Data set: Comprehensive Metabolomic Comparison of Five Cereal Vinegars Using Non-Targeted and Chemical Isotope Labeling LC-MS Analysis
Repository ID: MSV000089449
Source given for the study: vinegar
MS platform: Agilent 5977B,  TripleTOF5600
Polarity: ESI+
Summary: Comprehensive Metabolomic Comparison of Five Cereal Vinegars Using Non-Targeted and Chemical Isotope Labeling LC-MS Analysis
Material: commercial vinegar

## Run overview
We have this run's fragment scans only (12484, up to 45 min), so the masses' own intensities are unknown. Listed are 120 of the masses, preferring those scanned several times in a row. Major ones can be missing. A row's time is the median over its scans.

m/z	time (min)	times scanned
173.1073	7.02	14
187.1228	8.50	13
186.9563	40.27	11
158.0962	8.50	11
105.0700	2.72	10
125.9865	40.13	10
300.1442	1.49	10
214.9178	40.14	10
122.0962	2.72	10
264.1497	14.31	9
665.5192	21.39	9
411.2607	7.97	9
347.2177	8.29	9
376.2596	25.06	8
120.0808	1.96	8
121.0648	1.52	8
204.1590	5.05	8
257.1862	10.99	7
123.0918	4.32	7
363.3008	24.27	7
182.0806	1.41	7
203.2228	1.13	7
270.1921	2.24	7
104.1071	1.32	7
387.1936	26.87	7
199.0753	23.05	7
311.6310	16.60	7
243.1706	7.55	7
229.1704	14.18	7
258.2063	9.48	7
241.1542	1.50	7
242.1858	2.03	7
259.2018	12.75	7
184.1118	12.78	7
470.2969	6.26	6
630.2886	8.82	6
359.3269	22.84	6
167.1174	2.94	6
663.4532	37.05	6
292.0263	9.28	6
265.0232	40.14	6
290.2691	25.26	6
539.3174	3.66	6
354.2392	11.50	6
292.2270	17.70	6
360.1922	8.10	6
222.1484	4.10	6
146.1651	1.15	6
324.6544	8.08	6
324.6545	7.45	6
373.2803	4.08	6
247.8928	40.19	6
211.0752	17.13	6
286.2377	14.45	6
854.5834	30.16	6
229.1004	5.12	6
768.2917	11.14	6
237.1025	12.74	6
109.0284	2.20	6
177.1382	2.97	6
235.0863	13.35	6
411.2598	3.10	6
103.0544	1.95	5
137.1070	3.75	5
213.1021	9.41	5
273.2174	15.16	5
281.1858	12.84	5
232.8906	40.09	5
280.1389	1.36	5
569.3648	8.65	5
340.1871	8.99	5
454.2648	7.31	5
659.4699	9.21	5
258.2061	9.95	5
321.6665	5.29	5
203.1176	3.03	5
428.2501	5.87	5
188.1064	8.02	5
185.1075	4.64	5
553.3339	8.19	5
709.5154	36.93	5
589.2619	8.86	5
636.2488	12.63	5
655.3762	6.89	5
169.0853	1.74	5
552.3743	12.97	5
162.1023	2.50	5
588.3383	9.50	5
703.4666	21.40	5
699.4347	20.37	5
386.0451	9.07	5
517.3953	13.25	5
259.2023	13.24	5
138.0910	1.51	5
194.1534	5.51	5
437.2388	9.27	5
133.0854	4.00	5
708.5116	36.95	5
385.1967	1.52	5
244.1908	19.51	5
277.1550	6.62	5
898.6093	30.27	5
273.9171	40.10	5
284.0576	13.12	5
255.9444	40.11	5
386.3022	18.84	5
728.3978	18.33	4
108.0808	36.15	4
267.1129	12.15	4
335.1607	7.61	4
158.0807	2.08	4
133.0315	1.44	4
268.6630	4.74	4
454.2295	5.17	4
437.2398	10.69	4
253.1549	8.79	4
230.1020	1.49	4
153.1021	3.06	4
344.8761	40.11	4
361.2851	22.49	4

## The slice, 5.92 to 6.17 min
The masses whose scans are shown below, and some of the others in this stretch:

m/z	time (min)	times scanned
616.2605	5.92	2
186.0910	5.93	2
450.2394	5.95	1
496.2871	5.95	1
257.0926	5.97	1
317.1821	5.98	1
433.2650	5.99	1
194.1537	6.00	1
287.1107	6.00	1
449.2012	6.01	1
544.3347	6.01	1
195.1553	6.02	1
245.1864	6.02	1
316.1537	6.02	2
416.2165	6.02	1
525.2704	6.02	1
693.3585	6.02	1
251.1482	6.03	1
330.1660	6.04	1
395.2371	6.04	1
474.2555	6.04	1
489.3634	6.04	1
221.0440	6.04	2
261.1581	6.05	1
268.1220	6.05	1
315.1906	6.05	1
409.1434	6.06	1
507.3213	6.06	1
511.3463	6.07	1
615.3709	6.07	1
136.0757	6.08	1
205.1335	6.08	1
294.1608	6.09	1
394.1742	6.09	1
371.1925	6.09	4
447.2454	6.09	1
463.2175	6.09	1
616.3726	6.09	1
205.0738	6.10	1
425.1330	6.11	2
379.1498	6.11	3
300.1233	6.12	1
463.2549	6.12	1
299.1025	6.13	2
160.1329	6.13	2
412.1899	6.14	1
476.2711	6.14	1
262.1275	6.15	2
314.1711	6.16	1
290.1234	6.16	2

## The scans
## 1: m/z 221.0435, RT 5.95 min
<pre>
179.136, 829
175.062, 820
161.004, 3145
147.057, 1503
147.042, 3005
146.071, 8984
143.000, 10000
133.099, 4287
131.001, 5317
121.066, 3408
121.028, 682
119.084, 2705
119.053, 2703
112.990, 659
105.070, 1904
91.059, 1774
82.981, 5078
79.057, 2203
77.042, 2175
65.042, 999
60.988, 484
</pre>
Ion formula C11H9O5+; adduct and structure open. A better scan would help confirm this. Some main peaks are unassigned, so the spectrum may be mixed.

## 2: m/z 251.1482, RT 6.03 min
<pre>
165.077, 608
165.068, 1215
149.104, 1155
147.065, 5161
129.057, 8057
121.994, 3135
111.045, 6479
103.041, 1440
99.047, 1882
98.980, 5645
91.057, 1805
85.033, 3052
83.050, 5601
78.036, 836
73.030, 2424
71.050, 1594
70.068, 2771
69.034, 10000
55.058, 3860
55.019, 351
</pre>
Best ion formula, uncertain: C11H23O6+. A better scan would help confirm this. Some main peaks are unassigned, so the spectrum may be mixed.

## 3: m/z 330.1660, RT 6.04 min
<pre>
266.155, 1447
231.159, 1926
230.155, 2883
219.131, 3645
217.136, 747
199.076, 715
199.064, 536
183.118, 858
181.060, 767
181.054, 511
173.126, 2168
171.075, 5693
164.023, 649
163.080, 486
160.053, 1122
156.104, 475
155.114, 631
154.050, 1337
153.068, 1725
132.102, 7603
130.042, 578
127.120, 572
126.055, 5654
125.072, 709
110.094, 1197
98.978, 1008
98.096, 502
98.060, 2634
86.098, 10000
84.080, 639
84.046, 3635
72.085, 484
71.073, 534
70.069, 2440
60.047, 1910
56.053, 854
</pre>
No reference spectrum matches. No formula scored well. Small ions: 98.096 C6H12N+, 86.098 C5H12N+, 84.080 C5H10N+, 84.046 C4H6NO+.

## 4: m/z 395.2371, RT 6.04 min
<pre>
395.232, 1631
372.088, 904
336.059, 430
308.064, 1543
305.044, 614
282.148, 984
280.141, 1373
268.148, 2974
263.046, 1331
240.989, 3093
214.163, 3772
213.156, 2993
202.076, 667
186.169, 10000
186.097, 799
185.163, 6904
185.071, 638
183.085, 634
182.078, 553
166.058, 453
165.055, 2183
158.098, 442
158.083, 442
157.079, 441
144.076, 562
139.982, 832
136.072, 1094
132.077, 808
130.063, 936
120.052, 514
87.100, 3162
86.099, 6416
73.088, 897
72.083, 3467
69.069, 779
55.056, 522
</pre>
Ion formula C20H32N3O5+; adduct and structure open. What was isolated is the M+1 isotope of that ion.

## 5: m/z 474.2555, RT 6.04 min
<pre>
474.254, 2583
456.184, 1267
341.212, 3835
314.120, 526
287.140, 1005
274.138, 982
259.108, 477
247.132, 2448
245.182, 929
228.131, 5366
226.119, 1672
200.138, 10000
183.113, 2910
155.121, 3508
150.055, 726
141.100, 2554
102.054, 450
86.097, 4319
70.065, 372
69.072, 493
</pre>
Ion C20H36N5O8+, likely [M+H]+ of C20H35N5O8; structure open. (p = 0.95).
Assigned peaks:
- 474.254 C20H36N5O8+ (precursor)
- 274.138 C11H20N3O5+
- 259.108 C14H15N2O3+
- 228.131 C5H18N5O5+
- 226.119 C10H16N3O3+
- 200.138 C9H18N3O2+
- 183.113 C9H15N2O2+
- 150.055 C8H8NO2+
- 86.097 C5H12N+

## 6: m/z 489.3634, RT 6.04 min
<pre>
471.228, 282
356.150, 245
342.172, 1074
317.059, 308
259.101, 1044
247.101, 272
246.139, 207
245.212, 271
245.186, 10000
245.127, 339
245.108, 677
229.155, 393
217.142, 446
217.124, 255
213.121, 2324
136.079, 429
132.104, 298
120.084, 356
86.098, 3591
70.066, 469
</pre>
Best ion formula, uncertain: C24H49N4O6+. Another ion of the same compound would help confirm this. (p = 0.53).
Assigned peaks:
- 245.186 C12H25N2O3+
- 70.066 C4H8N+

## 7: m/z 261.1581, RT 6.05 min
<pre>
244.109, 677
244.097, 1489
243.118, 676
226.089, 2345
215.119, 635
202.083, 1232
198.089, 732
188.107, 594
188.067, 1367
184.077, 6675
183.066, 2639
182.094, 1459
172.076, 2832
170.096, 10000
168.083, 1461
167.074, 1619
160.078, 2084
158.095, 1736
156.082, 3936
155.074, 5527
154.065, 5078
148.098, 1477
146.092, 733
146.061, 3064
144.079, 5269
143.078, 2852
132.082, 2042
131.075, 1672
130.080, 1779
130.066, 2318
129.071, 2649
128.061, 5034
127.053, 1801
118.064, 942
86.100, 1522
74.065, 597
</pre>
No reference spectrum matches. Formula candidates: C15H21N2O2+, score 0.18. Precursor loses C3H9NO2 to 170.096.

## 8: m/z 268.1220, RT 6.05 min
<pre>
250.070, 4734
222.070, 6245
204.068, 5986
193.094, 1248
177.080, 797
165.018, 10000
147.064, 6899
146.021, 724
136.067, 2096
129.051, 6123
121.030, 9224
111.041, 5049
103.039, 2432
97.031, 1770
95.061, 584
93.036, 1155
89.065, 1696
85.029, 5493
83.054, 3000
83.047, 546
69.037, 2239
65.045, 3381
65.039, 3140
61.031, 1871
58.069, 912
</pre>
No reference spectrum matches. No formula scored well. Small ions: 103.039 C4H7O3+, 95.061 C5H7N2+, 65.039 C5H5+.

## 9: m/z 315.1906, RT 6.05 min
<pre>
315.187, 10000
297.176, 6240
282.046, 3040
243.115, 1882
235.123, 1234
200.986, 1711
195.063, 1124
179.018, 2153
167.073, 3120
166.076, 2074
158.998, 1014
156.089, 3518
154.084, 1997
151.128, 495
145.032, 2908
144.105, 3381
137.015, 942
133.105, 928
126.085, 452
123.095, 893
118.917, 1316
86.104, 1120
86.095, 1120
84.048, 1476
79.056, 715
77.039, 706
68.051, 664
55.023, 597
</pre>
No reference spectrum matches. No formula scored well. Small ions: 86.095 C5H12N+, 77.039 C6H5+.

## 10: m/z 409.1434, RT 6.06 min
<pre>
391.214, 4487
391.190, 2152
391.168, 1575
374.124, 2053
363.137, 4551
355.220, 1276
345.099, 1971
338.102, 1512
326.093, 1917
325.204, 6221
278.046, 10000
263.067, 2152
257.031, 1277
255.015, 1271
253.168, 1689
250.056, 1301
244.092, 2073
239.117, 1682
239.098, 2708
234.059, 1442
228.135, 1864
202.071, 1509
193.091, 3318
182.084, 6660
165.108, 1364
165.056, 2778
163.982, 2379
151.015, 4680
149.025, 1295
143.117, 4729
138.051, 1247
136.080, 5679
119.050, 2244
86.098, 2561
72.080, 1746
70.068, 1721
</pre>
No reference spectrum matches. No formula scored well. Precursor loses CH2O2 to 363.137. Small ions: 72.080 C4H10N+.

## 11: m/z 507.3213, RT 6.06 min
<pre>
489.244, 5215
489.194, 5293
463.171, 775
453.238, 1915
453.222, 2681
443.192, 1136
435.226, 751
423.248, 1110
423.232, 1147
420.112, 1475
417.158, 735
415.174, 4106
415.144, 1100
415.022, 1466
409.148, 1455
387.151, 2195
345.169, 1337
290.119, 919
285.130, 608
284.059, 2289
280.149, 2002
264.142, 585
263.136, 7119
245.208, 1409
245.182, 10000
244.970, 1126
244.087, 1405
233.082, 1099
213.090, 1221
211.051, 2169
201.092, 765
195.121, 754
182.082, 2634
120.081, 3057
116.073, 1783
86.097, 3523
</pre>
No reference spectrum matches. No formula scored well. Small ions: 120.081 C8H10N+, 86.097 C5H12N+.

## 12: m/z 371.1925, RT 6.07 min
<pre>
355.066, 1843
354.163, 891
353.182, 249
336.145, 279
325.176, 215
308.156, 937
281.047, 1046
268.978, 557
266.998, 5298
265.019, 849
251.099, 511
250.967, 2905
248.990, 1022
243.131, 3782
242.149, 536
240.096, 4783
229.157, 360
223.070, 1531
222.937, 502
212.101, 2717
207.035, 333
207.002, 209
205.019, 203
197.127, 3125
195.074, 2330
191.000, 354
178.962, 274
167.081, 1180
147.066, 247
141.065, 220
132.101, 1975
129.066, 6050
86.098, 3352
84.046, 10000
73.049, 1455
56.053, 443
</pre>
Ion formula C16H27N4O6+; adduct and structure open. A better scan would help confirm this.

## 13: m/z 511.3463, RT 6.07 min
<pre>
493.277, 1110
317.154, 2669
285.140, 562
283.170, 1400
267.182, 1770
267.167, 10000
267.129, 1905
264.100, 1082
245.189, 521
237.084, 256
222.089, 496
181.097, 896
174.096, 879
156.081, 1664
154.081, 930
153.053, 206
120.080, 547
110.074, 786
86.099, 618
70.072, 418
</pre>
Best ion formula, uncertain: C24H48N4NaO6+. Another ion of the same compound would help confirm this. (p = 0.56).
Assigned peaks:
- 267.129 C8H19N4O6+
- 156.081 C11H10N+
- 154.081 C3H12N3O4+
- 120.080 C8H10N+

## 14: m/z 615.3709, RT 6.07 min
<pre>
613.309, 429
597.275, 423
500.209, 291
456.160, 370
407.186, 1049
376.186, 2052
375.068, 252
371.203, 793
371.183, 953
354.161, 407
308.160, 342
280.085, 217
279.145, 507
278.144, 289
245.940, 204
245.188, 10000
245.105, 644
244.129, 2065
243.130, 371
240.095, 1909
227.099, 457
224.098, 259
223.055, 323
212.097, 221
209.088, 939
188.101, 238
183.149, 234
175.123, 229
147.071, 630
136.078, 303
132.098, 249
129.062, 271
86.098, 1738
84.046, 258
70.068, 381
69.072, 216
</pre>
Ion C28H51N6O9+, likely [M+H]+ of C28H50N6O9; structure open. (p = 0.83). Class: Carboxylic acids and derivatives.
Assigned peaks:
- 407.186 C14H27N6O8+
- 371.183 C17H27N2O7+
- 354.161 C11H24N5O8+
- 245.188 C12H25N2O3+
- 244.129 C10H18N3O4+
- 240.095 C5H14N5O6+
- 227.099 C5H15N4O6+
- 209.088 C5H13N4O5+
Structure candidates for C28H50N6O9 [M+H]+, most likely first:
- CC(C)CC(N)C(=O)NC(CCC(=O)O)C(=O)NC(CCC(N)=O)C(=O)NC(CC(C)C)C(=O)NC(CC(C)C)C(=O)O, p=0.16
- other, p=0.84

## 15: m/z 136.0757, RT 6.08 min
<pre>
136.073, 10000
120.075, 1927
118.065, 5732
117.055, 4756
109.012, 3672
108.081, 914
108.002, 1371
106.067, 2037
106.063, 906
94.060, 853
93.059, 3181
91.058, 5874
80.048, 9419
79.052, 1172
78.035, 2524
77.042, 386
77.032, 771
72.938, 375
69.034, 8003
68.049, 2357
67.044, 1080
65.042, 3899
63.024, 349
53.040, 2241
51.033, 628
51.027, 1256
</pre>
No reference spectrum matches. No formula scored well. Precursor loses H2O to 118.065. Small ions: 118.065 C8H8N+, 108.081 C7H10N+, 69.034 C4H5O+, 68.049 C4H6N+, 53.040 C4H5+.

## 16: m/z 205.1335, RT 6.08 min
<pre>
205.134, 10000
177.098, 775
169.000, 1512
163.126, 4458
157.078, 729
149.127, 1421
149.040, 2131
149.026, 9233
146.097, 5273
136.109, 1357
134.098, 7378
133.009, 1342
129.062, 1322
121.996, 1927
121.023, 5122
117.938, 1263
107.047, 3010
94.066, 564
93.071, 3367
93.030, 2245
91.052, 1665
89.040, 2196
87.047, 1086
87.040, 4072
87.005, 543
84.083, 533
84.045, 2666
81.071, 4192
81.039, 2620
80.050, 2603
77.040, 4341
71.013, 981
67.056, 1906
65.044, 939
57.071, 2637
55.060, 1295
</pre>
Best ion formula, uncertain: C12H17N2O+. Some main peaks are unassigned, so the spectrum may be mixed.

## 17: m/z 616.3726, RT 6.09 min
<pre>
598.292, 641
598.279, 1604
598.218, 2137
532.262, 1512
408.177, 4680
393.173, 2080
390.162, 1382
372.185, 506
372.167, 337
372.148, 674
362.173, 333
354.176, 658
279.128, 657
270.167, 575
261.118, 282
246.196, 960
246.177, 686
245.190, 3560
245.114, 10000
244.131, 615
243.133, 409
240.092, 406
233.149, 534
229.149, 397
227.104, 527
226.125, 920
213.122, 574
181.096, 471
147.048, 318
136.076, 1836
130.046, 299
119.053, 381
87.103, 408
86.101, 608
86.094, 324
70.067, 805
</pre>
Best ion formula, uncertain: C28H51N6O9+. What was isolated is the M+1 isotope of that ion. (p = 0.55)

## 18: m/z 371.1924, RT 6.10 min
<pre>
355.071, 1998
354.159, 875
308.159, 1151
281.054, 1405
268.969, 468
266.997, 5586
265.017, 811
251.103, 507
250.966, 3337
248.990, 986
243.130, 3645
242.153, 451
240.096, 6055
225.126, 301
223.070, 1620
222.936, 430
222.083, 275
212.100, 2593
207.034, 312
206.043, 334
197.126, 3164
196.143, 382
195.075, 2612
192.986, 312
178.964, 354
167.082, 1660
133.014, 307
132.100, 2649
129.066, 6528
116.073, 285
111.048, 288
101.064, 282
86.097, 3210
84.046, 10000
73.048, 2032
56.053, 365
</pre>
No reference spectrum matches. No formula scored well. Small ions: 86.097 C5H12N+, 84.046 C4H6NO+.

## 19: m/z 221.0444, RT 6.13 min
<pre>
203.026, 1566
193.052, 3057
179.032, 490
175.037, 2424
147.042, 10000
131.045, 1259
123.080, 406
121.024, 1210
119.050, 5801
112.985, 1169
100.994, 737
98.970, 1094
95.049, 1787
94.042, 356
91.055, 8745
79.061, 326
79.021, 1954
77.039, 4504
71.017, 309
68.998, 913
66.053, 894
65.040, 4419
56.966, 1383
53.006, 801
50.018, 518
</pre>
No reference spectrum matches. No formula scored well. Small ions: 91.055 C7H7+, 77.039 C6H5+, 65.040 C5H5+.

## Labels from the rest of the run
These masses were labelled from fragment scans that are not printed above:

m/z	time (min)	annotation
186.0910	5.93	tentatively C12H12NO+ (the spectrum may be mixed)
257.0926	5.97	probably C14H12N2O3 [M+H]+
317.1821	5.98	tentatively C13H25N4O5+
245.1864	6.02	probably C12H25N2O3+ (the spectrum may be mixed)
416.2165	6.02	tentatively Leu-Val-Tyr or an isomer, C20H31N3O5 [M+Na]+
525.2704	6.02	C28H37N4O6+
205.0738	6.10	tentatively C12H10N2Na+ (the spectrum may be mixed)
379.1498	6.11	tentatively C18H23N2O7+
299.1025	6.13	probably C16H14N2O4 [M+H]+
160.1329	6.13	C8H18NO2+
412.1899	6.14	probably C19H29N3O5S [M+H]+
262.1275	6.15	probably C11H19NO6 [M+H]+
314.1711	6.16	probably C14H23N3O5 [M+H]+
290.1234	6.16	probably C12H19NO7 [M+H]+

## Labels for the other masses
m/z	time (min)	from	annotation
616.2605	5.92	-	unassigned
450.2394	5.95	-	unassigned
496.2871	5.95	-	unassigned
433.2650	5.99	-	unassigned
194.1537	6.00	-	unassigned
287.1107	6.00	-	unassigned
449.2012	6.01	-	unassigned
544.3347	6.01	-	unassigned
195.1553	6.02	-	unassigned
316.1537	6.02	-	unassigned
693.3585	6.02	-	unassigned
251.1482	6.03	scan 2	tentatively C11H23O6+ (the spectrum may be mixed)
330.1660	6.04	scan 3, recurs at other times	unassigned (perhaps background, or a peak's tail)
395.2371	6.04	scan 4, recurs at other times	perhaps an isotope peak of C20H32N3O5+ (perhaps background, or a peak's tail)
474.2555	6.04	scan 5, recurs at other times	probably C20H35N5O8 [M+H]+ (perhaps background, or a peak's tail)
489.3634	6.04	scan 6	tentatively C24H49N4O6+
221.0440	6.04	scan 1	probably C11H9O5+ (the spectrum may be mixed)
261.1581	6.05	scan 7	unassigned
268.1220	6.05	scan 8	unassigned
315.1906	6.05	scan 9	unassigned
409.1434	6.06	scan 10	unassigned
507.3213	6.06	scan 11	unassigned
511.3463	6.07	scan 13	tentatively C24H48N4NaO6+
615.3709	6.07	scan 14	probably C28H50N6O9 [M+H]+
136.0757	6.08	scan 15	unassigned
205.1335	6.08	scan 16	tentatively C12H17N2O+ (the spectrum may be mixed)
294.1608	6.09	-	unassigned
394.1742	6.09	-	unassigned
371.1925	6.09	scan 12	probably C16H27N4O6+
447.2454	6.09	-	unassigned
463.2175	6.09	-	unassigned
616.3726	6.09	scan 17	perhaps an isotope peak of C28H51N6O9+
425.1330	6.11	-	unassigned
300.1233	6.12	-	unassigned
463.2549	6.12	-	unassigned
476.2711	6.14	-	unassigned